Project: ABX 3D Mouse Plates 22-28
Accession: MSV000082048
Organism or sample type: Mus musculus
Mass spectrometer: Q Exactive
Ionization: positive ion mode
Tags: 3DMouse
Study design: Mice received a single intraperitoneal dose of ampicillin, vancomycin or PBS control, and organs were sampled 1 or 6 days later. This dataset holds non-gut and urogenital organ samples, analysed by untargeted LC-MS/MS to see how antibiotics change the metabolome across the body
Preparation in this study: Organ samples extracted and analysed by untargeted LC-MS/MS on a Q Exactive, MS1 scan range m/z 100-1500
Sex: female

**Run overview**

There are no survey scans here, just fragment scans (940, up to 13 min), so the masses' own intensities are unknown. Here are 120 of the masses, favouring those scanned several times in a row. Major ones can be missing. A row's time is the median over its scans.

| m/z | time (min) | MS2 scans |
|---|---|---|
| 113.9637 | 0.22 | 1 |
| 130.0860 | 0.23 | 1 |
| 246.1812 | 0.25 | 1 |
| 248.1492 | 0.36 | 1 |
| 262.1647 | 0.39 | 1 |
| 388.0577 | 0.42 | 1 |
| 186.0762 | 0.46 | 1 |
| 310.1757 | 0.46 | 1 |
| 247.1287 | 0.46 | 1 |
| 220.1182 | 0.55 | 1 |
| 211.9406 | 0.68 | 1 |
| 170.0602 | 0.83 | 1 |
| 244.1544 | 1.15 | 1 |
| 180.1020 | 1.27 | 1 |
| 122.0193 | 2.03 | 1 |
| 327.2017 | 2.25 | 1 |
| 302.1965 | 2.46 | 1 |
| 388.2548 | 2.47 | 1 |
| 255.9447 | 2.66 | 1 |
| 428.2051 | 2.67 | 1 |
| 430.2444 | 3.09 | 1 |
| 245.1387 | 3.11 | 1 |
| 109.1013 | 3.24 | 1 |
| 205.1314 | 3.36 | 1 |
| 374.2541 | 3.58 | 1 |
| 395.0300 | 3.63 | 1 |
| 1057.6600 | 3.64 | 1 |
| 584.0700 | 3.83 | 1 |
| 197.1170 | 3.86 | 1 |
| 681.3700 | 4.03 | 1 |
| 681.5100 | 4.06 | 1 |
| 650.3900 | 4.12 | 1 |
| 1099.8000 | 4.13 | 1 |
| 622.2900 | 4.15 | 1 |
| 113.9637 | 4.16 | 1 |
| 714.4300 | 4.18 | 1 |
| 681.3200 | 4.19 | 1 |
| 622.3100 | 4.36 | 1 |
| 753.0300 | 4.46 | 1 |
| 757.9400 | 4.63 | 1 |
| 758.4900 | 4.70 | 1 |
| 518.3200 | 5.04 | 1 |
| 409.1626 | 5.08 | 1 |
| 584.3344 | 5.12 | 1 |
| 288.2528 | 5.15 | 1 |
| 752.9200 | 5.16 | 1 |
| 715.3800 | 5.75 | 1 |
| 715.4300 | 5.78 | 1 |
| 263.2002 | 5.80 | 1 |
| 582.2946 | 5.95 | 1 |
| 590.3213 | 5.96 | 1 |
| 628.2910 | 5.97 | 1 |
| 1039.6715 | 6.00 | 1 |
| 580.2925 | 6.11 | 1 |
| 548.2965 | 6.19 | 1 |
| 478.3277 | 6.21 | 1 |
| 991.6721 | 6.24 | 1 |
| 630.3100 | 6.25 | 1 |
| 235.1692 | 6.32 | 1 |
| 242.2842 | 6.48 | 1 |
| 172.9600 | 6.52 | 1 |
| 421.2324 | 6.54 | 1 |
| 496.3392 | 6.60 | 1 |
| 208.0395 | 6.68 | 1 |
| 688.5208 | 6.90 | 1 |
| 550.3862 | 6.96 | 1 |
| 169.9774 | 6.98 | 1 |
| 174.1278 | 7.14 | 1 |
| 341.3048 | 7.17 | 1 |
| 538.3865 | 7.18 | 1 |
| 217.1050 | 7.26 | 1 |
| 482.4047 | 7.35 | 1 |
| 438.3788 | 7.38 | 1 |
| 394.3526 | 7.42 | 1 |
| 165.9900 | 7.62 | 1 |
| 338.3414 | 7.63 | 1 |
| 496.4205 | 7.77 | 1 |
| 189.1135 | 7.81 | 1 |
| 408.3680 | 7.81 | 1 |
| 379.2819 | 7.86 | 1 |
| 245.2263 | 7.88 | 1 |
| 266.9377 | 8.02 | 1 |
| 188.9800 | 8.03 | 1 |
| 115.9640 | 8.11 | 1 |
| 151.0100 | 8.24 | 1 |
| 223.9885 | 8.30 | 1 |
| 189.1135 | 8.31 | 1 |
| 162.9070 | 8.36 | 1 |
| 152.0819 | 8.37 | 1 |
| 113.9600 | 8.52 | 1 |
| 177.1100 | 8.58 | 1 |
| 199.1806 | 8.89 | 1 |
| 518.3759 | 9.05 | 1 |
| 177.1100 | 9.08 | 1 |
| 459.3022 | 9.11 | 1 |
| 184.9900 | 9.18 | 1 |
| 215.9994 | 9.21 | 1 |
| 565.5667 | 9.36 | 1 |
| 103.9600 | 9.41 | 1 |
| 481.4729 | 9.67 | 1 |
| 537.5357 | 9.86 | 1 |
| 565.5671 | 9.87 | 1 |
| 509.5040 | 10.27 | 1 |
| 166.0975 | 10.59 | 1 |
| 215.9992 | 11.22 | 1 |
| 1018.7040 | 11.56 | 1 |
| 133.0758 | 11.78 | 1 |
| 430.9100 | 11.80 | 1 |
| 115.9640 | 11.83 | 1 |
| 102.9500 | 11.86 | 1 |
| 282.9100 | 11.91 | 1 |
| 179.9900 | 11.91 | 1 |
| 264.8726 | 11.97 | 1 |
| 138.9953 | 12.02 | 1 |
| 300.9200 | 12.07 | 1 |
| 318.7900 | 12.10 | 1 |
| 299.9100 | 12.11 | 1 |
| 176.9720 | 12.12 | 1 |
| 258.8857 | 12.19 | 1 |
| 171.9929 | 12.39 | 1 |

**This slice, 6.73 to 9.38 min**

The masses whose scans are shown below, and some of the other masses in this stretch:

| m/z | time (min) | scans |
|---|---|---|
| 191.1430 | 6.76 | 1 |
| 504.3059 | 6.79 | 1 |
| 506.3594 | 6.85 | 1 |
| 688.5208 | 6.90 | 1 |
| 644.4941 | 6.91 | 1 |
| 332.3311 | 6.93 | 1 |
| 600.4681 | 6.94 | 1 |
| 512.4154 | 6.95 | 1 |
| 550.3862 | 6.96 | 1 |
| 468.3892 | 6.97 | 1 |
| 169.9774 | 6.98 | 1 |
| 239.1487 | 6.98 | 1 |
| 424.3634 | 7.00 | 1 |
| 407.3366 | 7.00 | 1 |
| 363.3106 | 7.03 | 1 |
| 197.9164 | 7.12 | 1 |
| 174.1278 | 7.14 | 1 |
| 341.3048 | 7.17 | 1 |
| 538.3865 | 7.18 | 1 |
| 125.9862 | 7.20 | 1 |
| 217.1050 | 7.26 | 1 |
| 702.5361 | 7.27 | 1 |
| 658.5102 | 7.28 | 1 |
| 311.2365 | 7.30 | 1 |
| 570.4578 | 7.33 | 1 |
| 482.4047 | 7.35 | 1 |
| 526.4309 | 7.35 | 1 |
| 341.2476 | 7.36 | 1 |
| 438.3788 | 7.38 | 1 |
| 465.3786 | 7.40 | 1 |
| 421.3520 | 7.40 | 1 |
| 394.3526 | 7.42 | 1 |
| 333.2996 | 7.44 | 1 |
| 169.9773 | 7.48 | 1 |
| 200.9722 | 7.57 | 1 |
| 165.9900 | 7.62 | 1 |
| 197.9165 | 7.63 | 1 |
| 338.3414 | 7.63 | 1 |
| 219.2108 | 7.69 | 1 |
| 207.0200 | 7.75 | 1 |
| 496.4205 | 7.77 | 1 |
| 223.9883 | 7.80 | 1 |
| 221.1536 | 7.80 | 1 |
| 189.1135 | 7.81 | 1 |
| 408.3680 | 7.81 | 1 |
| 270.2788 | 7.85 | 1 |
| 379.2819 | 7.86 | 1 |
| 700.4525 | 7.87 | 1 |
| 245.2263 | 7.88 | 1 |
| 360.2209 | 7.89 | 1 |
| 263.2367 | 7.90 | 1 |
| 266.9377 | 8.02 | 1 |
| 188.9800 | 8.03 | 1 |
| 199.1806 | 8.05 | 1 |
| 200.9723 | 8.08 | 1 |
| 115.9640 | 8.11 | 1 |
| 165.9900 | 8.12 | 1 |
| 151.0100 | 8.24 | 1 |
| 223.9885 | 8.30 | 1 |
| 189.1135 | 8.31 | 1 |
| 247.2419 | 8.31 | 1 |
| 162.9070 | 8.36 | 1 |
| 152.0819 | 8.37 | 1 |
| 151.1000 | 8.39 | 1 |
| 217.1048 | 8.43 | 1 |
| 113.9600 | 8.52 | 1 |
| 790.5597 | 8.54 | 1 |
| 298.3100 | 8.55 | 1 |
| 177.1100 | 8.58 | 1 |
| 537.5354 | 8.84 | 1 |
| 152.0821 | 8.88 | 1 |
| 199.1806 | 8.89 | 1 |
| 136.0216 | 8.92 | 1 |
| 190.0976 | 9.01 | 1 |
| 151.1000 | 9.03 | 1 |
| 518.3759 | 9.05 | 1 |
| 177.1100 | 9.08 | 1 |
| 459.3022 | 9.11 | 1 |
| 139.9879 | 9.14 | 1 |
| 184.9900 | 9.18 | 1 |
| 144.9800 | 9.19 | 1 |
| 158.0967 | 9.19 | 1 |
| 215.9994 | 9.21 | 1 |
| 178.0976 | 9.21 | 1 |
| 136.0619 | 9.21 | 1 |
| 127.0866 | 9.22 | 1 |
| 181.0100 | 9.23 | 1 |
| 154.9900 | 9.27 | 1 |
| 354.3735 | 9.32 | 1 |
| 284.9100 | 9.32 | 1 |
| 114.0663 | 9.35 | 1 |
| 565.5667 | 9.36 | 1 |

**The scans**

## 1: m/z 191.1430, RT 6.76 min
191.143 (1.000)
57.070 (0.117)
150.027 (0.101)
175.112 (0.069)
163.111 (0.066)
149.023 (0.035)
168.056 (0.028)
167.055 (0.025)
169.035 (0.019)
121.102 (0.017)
The ion is C13H19O+. Estimated probability 0.99.
Fragment ions: 57.070 = C4H9+ (loss of C9H10O); 121.102 = C9H13+ (loss of C4H6O); 163.111 = C11H15O+ (loss of C2H4); 175.112 = C12H15O+ (loss of CH4); 191.143 = precursor

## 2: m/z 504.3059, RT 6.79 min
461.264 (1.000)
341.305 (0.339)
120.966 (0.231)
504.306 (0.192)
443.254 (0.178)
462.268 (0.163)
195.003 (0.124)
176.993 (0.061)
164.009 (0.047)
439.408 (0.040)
Lipid LPE 18:0 (C23H48NO7P, [M+Na]+), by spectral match. Compound class: lysophosphatidylethanolamine.
Fragment ions: 164.009 = C2H8NNaO4P+; 176.993 = C3H7NaO5P+; 195.003 = C3H9NaO6P+; 341.305 = C21H41O3+ (loss of C2H7NNaO4P); 443.254 = C21H41NaO6P+ (loss of C2H7NO); 461.264 = C21H43NaO7P+ (loss of C2H5N); 504.306 = precursor

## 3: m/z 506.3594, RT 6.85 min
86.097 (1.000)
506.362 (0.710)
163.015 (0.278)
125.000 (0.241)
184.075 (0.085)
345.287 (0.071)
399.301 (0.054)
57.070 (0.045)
The ion is C26H53NO6P+. Estimated probability 1.00. Class: Glycerophospholipids.
Fragment ions: 57.070 = C4H9+; 86.097 = C5H12N+; 125.000 = C2H6O4P+; 163.015 = C5H8O4P+; 399.301 = C23H44O3P+ (loss of C3H9NO3); 506.362 = precursor

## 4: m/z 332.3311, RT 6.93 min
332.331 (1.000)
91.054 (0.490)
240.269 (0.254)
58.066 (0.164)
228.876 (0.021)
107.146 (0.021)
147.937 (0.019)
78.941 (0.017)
The ion is C23H42N+. Estimated probability 1.00. Class: Benzene and substituted derivatives.
Fragment ions: 58.066 = C3H8N+; 91.054 = C7H7+; 240.269 = C16H34N+ (loss of C7H8); 332.331 = precursor

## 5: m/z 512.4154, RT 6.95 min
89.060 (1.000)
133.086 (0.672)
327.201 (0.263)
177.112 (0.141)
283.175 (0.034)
C26H58NO8+; most likely C26H54O8 as [M+NH4]+. No structure assigned. Estimated probability 0.96. Class: Organooxygen compounds.
Fragment ions: 89.060 = C4H9O2+; 133.086 = C6H13O3+; 177.112 = C8H17O4+; 327.201 = C14H31O8+ (loss of C12H27N)

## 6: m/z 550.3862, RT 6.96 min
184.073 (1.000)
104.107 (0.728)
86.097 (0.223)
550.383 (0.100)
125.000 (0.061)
Level 3: LPC 20:1 | C28H56NO7P | [M+H]+.
Fragment ions: 86.097 = C5H12N+; 104.107 = C5H14NO+; 125.000 = C2H6O4P+; 184.073 = C5H15NO4P+; 550.383 = precursor

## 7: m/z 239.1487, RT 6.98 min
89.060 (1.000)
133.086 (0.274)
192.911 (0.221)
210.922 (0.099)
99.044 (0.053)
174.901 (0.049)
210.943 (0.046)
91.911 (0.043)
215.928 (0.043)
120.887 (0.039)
The ion is C10H23O6+. Estimated probability 1.00. Class: Organooxygen compounds. Possibly formed in the source.
Fragment ions: 89.060 = C4H9O2+ (loss of C6H14O4); 99.044 = C5H7O2+; 133.086 = C6H13O3+ (loss of C4H10O3)

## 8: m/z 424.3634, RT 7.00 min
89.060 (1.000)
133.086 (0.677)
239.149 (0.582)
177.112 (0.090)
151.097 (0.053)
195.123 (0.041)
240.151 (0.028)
[M+NH4]+ of C22H46O6; probably Laureth-5, CCCCCCCCCCCCOCCOCCOCCOCCOCCO or a near isomer. Estimated probability 0.78. Class: Organooxygen compounds.
Candidates for C22H46O6 [M+NH4]+, with the chance of each: 0.49 Laureth-5, CCCCCCCCCCCCOCCOCCOCCOCCOCCO; 0.17 CCCCCCCCCCC(C)OCCOCCOCCOCCOCCO; 0.09 CCCCCCCCCC(CC)OCCOCCOCCOCCOCCO; 0.04 CCCCCCCC(CCCC)OCCOCCOCCOCCOCCO; 0.21 none of these
Fragment ions: 151.097 = C6H15O4+; 195.123 = C8H19O5+; 239.149 = C10H23O6+ (loss of C12H27N)

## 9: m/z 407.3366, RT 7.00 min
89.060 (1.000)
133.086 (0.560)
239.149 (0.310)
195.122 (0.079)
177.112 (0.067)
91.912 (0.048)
Comes out with scan 8, and together they fit one molecule, C22H46O6, as [M+NH4]+ there and [M+H]+ here. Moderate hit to Laureth-5, CCCCCCCCCCCCOCCOCCOCCOCCOCCO; C22H46O6 as [M+H]+. The formula is firmer than the structure. Branching and double-bond position are not determined by this spectrum. Belongs to Organooxygen compounds.
Fragment ions: 195.122 = C8H19O5+; 239.149 = C10H23O6+ (loss of C12H24)

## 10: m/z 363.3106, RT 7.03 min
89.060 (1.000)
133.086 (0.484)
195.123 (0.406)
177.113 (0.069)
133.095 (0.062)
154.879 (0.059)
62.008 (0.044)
C20H43O5+; most likely C20H42O5 as [M+H]+. No structure assigned. Estimated probability 0.97. Class: Organooxygen compounds.
Fragment ions: 195.123 = C8H19O5+ (loss of C12H24)

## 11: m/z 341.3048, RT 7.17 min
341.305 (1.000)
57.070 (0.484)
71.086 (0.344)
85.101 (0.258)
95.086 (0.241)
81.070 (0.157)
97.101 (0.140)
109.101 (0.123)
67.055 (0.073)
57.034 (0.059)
The ion is C21H41O3+. Estimated probability 1.00. Class: Glycerolipids.
Fragment ions: 57.034 = C3H5O+; 57.070 = C4H9+; 67.055 = C5H7+; 71.086 = C5H11+; 81.070 = C6H9+; 85.101 = C6H13+; 95.086 = C7H11+; 97.101 = C7H13+; 109.101 = C8H13+; 341.305 = precursor

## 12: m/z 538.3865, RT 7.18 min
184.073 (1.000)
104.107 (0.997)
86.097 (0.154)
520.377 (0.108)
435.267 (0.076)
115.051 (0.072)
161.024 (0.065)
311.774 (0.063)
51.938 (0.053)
Level 3: LPC 19:0 | C27H56NO7P | [M+H]+.
Fragment ions: 86.097 = C5H12N+; 104.107 = C5H14NO+; 161.024 = C9H5O3+; 184.073 = C5H15NO4P+; 520.377 = C27H55NO6P+ (loss of H2O)

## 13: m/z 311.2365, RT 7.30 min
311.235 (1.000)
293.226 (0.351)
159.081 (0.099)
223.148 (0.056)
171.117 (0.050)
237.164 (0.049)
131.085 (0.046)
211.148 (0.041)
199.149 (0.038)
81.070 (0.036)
The ion is C22H31O+. Estimated probability 0.99.
Fragment ions: 81.070 = C6H9+; 131.085 = C10H11+ (loss of C12H20O); 159.081 = C11H11O+ (loss of C11H20); 171.117 = C13H15+ (loss of C9H16O); 199.149 = C15H19+ (loss of C7H12O); 211.148 = C16H19+ (loss of C6H12O); 223.148 = C17H19+ (loss of C5H12O); 237.164 = C18H21+ (loss of C4H10O); 293.226 = C22H29+ (loss of H2O); 311.235 = precursor

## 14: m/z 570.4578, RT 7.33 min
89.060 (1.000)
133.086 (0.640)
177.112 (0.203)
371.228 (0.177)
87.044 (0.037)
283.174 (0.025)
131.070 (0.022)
C29H64NO9+; most likely C29H60O9 as [M+NH4]+. No structure assigned. Estimated probability 0.96. Class: Organooxygen compounds.
Candidates for C29H60O9 [M+NH4]+, with the chance of each: 0.26 CCCCCCCCCCCC(C)OCCOCCOCCOCCOCCOCCOCCOCCO; 0.14 CCCCCCCCCCCCCOCCOCCOCCOCCOCCOCCOCCOCCO; 0.04 CCCCCCCCCCC(CC)OCCOCCOCCOCCOCCOCCOCCOCCO (in silico); 0.03 CCCCCCC(CCCCCC)OCCOCCOCCOCCOCCOCCOCCOCCO (in silico); 0.53 none of these
Fragment ions: 89.060 = C4H9O2+; 133.086 = C6H13O3+; 177.112 = C8H17O4+; 371.228 = C16H35O9+ (loss of C13H29N)

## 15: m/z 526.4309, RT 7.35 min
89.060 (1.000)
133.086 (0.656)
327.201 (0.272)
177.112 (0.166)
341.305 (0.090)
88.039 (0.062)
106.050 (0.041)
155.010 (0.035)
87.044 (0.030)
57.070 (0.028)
C27H60NO8+; most likely C27H56O8 as [M+NH4]+. No structure assigned. Estimated probability 0.98. Class: Organooxygen compounds.
Candidates for C27H56O8 [M+NH4]+, with the chance of each: 0.19 CCCCCCCCCCCCCOCCOCCOCCOCCOCCOCCOCCO; 0.10 CCCCCCCCCCCC(C)OCCOCCOCCOCCOCCOCCOCCO (in silico); 0.71 none of these
Fragment ions: 327.201 = C14H31O8+ (loss of C13H29N)

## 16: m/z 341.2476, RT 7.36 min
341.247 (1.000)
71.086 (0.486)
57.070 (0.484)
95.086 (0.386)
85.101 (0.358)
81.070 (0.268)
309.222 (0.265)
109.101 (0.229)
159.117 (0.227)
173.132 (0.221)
Best ion formula, uncertain: C23H33O2+. Estimated probability 0.57.
Fragment ions: 57.070 = C4H9+; 71.086 = C5H11+; 81.070 = C6H9+; 85.101 = C6H13+; 95.086 = C7H11+; 109.101 = C8H13+; 159.117 = C12H15+ (loss of C11H18O2); 173.132 = C13H17+ (loss of C10H16O2); 309.222 = C22H29O+ (loss of CH4O); 341.247 = precursor

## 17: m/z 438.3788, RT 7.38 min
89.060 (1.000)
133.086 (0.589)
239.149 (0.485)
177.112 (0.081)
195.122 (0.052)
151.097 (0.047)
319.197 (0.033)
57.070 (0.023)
C23H52NO6+; most likely C23H48O6 as [M+NH4]+. No structure assigned. Estimated probability 0.97. Class: Organooxygen compounds.
Candidates for C23H48O6 [M+NH4]+, with the chance of each: 0.14 2-[2-[2-[2-(2-tridecoxyethoxy)ethoxy]ethoxy]ethoxy]ethanol, CCCCCCCCCCCCCOCCOCCOCCOCCOCCO; 0.09 CCCCCCCCCCCC(C)OCCOCCOCCOCCOCCO (in silico); 0.03 CCCCCCCC(CCCCC)OCCOCCOCCOCCOCCO; 0.74 none of these
Fragment ions: 151.097 = C6H15O4+; 195.122 = C8H19O5+; 239.149 = C10H23O6+ (loss of C13H29N)

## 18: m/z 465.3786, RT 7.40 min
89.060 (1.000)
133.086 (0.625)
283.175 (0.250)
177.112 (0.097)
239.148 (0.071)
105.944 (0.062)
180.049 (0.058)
C25H53O7+; most likely C25H52O7 as [M+H]+. No structure assigned. Estimated probability 0.99. Class: Organooxygen compounds.
Candidates for C25H52O7 [M+H]+, with the chance of each: 0.18 CCCCCCCCCCCCCOCCOCCOCCOCCOCCOCCO; 0.09 CCCCCCCCCCCC(C)OCCOCCOCCOCCOCCOCCO (in silico); 0.73 none of these
Fragment ions: 239.148 = C10H23O6+; 283.175 = C12H27O7+ (loss of C13H26)

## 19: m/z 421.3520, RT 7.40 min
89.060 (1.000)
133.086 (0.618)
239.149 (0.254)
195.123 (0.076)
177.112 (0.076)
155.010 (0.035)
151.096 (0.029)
Appears at about the same time as scan 17, and the two masses fit one molecule, C23H48O6, as [M+NH4]+ there and [M+H]+ here. That would make the ion C23H49O6+.
Candidates for C23H48O6 [M+H]+, with the chance of each: 0.16 2-[2-[2-[2-(2-tridecoxyethoxy)ethoxy]ethoxy]ethoxy]ethanol, CCCCCCCCCCCCCOCCOCCOCCOCCOCCO; 0.08 CCCCCCCCCCCC(C)OCCOCCOCCOCCOCCO (in silico); 0.76 none of these
Fragment ions: 195.123 = C8H19O5+; 239.149 = C10H23O6+ (loss of C13H26)

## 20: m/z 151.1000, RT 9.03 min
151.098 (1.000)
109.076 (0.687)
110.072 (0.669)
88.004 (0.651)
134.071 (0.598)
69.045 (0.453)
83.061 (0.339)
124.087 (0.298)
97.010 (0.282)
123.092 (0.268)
Best ion formula, uncertain: C7H11N4+. Estimated probability 0.85.
Fragment ions: 69.045 = C3H5N2+ (loss of C4H6N2); 83.061 = C4H7N2+ (loss of C3H4N2); 109.076 = C6H9N2+ (loss of CH2N2); 110.072 = C5H8N3+ (loss of C2H3N); 124.087 = C6H10N3+ (loss of HCN); 134.071 = C7H8N3+ (loss of NH3); 151.098 = precursor

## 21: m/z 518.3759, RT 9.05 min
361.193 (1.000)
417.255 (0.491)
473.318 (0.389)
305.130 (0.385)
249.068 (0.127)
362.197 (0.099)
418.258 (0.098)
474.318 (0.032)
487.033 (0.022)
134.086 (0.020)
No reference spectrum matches. Candidate ion formulas, none certain: C31H53NO3P+ 0.23. Neutral losses: C2H7N to 473.318.

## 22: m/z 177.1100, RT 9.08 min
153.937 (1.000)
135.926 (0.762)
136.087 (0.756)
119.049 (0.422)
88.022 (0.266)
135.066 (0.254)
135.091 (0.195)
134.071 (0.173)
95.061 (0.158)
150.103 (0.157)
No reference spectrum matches. Formula: undetermined. Small ions: 95.061 C5H7N2+.

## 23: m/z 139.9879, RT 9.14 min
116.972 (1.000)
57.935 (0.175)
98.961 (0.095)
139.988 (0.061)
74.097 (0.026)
Reads as inorganic or metal-containing ion. This scan alone may not settle the call. Estimated probability 0.78.

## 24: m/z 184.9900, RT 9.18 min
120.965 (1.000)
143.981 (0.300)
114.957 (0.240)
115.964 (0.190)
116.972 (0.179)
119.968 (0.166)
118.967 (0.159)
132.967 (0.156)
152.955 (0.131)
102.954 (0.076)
Reads as inorganic or metal-containing ion. Estimated probability 0.80.

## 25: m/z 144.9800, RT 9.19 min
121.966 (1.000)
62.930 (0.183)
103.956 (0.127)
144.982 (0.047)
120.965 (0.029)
Reads as inorganic or metal-containing ion. This scan alone may not settle the call. Estimated probability 0.78.

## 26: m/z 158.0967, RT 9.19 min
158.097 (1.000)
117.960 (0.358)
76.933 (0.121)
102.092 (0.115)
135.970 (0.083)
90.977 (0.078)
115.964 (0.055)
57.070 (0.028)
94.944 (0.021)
Reads as inorganic or metal-containing ion. Estimated probability 0.80.

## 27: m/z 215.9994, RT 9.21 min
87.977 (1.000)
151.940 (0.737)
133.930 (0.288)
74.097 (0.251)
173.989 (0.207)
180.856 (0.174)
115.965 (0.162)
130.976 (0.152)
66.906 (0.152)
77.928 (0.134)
Reads as inorganic or metal-containing ion. Estimated probability 0.80.

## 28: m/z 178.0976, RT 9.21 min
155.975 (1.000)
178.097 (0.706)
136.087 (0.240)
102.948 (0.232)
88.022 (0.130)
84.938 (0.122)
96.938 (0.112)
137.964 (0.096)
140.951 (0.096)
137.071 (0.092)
Best ion formula, uncertain: C9H12N3O+. This spectrum alone may not be enough to confirm it.

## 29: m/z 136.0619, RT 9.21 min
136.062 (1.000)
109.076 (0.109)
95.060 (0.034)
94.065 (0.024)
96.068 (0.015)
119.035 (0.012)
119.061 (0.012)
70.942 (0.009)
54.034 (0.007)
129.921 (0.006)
Best ion formula, uncertain: C5H6N5+. This scan alone may not settle the call.

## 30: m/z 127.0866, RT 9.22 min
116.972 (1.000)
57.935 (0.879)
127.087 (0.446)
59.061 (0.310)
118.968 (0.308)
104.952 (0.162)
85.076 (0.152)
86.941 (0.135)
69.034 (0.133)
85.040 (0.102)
C6H11N2O+; most likely C6H10N2O as [M+H]+. No structure assigned.

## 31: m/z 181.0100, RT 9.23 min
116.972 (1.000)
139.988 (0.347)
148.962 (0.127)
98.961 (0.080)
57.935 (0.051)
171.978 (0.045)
Reads as inorganic or metal-containing ion. Estimated probability 0.80.

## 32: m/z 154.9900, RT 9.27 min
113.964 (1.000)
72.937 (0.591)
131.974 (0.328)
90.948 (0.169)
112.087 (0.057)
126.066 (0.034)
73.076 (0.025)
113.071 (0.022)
Reads as inorganic or metal-containing ion. Estimated probability 0.80.

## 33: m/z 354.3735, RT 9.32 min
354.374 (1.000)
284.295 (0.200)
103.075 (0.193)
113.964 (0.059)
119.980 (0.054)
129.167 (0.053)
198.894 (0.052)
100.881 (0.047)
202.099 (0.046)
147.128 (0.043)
The ion is C23H48NO+. This scan alone may not settle the call.

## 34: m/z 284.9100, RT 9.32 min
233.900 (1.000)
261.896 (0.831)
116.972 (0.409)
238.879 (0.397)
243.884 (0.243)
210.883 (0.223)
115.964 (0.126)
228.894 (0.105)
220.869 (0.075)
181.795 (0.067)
Reads as inorganic or metal-containing ion. Estimated probability 0.80.

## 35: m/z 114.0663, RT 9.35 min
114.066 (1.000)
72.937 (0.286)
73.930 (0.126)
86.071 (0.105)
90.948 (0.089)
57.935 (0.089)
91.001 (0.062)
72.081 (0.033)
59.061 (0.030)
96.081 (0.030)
The ion is C4H8N3O+.

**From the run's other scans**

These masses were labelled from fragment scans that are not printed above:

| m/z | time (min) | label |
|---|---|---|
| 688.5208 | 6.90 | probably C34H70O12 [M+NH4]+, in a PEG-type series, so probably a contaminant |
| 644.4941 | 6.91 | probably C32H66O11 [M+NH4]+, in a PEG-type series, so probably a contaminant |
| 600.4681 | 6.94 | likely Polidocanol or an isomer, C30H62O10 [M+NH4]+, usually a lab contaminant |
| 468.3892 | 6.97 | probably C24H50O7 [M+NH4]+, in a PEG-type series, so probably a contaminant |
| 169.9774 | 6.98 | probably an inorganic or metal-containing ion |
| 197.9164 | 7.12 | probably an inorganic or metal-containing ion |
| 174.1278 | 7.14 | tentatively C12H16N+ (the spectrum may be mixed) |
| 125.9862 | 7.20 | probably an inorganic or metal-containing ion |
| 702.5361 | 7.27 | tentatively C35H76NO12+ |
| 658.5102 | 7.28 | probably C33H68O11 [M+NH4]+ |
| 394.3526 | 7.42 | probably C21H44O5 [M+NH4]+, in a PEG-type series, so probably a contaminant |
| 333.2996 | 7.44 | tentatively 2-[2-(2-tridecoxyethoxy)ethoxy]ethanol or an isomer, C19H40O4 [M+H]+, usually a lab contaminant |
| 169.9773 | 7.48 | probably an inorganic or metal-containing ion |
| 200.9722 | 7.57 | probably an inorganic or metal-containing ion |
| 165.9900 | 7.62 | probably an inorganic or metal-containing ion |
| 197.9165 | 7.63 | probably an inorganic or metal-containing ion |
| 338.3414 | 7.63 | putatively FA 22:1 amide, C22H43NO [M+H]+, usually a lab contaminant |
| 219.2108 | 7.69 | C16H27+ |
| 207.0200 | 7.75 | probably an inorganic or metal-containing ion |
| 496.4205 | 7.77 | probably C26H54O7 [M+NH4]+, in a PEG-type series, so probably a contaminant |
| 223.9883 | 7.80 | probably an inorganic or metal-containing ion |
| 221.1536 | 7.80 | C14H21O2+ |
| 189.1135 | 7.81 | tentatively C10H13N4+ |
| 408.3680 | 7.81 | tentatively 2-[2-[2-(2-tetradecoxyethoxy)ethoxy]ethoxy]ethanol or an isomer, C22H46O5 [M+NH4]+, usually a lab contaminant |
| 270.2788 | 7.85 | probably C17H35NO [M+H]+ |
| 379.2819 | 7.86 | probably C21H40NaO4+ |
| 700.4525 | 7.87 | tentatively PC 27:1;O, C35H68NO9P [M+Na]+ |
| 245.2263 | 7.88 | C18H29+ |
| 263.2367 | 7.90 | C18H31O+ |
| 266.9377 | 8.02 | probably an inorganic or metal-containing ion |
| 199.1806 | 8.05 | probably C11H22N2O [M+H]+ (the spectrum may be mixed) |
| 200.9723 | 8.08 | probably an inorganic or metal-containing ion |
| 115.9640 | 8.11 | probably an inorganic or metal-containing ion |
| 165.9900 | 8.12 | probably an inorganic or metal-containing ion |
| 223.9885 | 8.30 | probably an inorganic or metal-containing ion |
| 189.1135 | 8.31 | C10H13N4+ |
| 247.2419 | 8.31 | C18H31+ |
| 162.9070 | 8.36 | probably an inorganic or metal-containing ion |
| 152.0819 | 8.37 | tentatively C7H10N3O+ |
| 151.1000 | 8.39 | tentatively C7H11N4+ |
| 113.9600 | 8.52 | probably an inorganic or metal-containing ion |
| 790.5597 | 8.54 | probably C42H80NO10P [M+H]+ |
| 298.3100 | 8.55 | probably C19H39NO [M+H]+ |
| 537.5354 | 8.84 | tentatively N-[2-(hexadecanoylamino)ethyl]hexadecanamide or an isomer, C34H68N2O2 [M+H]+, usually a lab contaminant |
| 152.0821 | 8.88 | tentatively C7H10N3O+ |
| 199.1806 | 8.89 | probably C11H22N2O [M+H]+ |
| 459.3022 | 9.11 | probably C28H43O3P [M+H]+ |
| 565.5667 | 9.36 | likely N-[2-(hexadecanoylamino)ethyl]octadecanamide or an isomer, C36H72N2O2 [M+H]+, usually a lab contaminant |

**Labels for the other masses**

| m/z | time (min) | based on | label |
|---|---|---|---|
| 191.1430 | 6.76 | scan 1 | C13H19O+ |
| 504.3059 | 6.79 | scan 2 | putatively LPE 18:0, C23H48NO7P [M+Na]+ |
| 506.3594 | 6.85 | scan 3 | C26H53NO6P+ |
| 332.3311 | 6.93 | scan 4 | C23H42N+ |
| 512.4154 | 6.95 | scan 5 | probably C26H54O8 [M+NH4]+, in a PEG-type series, so probably a contaminant |
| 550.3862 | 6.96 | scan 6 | LPC 20:1, C28H56NO7P [M+H]+ |
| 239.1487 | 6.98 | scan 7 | C10H23O6+ |
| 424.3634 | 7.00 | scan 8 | likely Laureth-5 or an isomer, C22H46O6 [M+NH4]+, usually a lab contaminant |
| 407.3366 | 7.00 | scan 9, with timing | probably [M+H]+ of the molecule that gives 424.3634 (likely Laureth-5 or an isomer), usually a lab contaminant |
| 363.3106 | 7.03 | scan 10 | probably C20H42O5 [M+H]+ |
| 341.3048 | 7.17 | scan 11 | C21H41O3+ |
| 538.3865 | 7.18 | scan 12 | LPC 19:0, C27H56NO7P [M+H]+ |
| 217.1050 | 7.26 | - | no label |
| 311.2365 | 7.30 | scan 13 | C22H31O+ |
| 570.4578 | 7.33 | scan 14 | probably C29H60O9 [M+NH4]+, in a PEG-type series, so probably a contaminant |
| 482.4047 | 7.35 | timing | probably [M+NH4]+ of the molecule that gives 465.3786 (C25H52O7) |
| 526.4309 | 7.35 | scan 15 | probably C27H56O8 [M+NH4]+, in a PEG-type series, so probably a contaminant |
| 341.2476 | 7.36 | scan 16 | tentatively C23H33O2+ |
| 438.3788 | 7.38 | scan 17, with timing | probably [M+NH4]+ of the molecule that gives 421.3520 (C23H48O6) |
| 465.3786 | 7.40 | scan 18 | probably C25H52O7 [M+H]+ |
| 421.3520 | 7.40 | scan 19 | probably C23H48O6 [M+H]+ |
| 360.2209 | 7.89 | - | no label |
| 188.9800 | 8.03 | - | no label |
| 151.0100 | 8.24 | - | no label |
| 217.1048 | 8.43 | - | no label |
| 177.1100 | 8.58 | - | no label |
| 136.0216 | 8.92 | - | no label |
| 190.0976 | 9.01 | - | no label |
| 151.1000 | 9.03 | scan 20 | tentatively C7H11N4+ |
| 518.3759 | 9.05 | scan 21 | no label |
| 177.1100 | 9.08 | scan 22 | no label |
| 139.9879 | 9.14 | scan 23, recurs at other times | probably an inorganic or metal-containing ion (perhaps background, or a peak's tail) |
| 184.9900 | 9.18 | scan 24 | probably an inorganic or metal-containing ion |
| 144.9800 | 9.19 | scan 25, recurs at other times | probably an inorganic or metal-containing ion (perhaps background, or a peak's tail) |
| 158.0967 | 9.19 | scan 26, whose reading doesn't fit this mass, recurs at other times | no label (perhaps background, or a peak's tail) |
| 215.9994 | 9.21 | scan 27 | probably an inorganic or metal-containing ion |
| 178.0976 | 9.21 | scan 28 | tentatively C9H12N3O+ |
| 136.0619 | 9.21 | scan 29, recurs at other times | tentatively C5H6N5+ (perhaps background, or a peak's tail) |
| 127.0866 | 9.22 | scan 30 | probably C6H10N2O [M+H]+ |
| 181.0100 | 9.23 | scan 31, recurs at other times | probably an inorganic or metal-containing ion (perhaps background, or a peak's tail) |
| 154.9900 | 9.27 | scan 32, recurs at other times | probably an inorganic or metal-containing ion (perhaps background, or a peak's tail) |
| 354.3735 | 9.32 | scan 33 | probably C23H48NO+ |
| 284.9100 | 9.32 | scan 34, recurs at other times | probably an inorganic or metal-containing ion (perhaps background, or a peak's tail) |
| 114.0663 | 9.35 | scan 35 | probably C4H8N3O+ |

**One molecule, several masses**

- At 7.00 min, 2 masses probably come from one molecule, likely Laureth-5 or an isomer (C22H46O6), usually a lab contaminant: 424.3634 [M+NH4]+ and 407.3366 [M+H]+.
- At 7.40 min, 2 masses probably come from one molecule, C25H52O7: 465.3786 [M+H]+ and 482.4047 [M+NH4]+.
- At 7.40 min, 2 masses probably come from one molecule, C23H48O6: 421.3520 [M+H]+ and 438.3788 [M+NH4]+.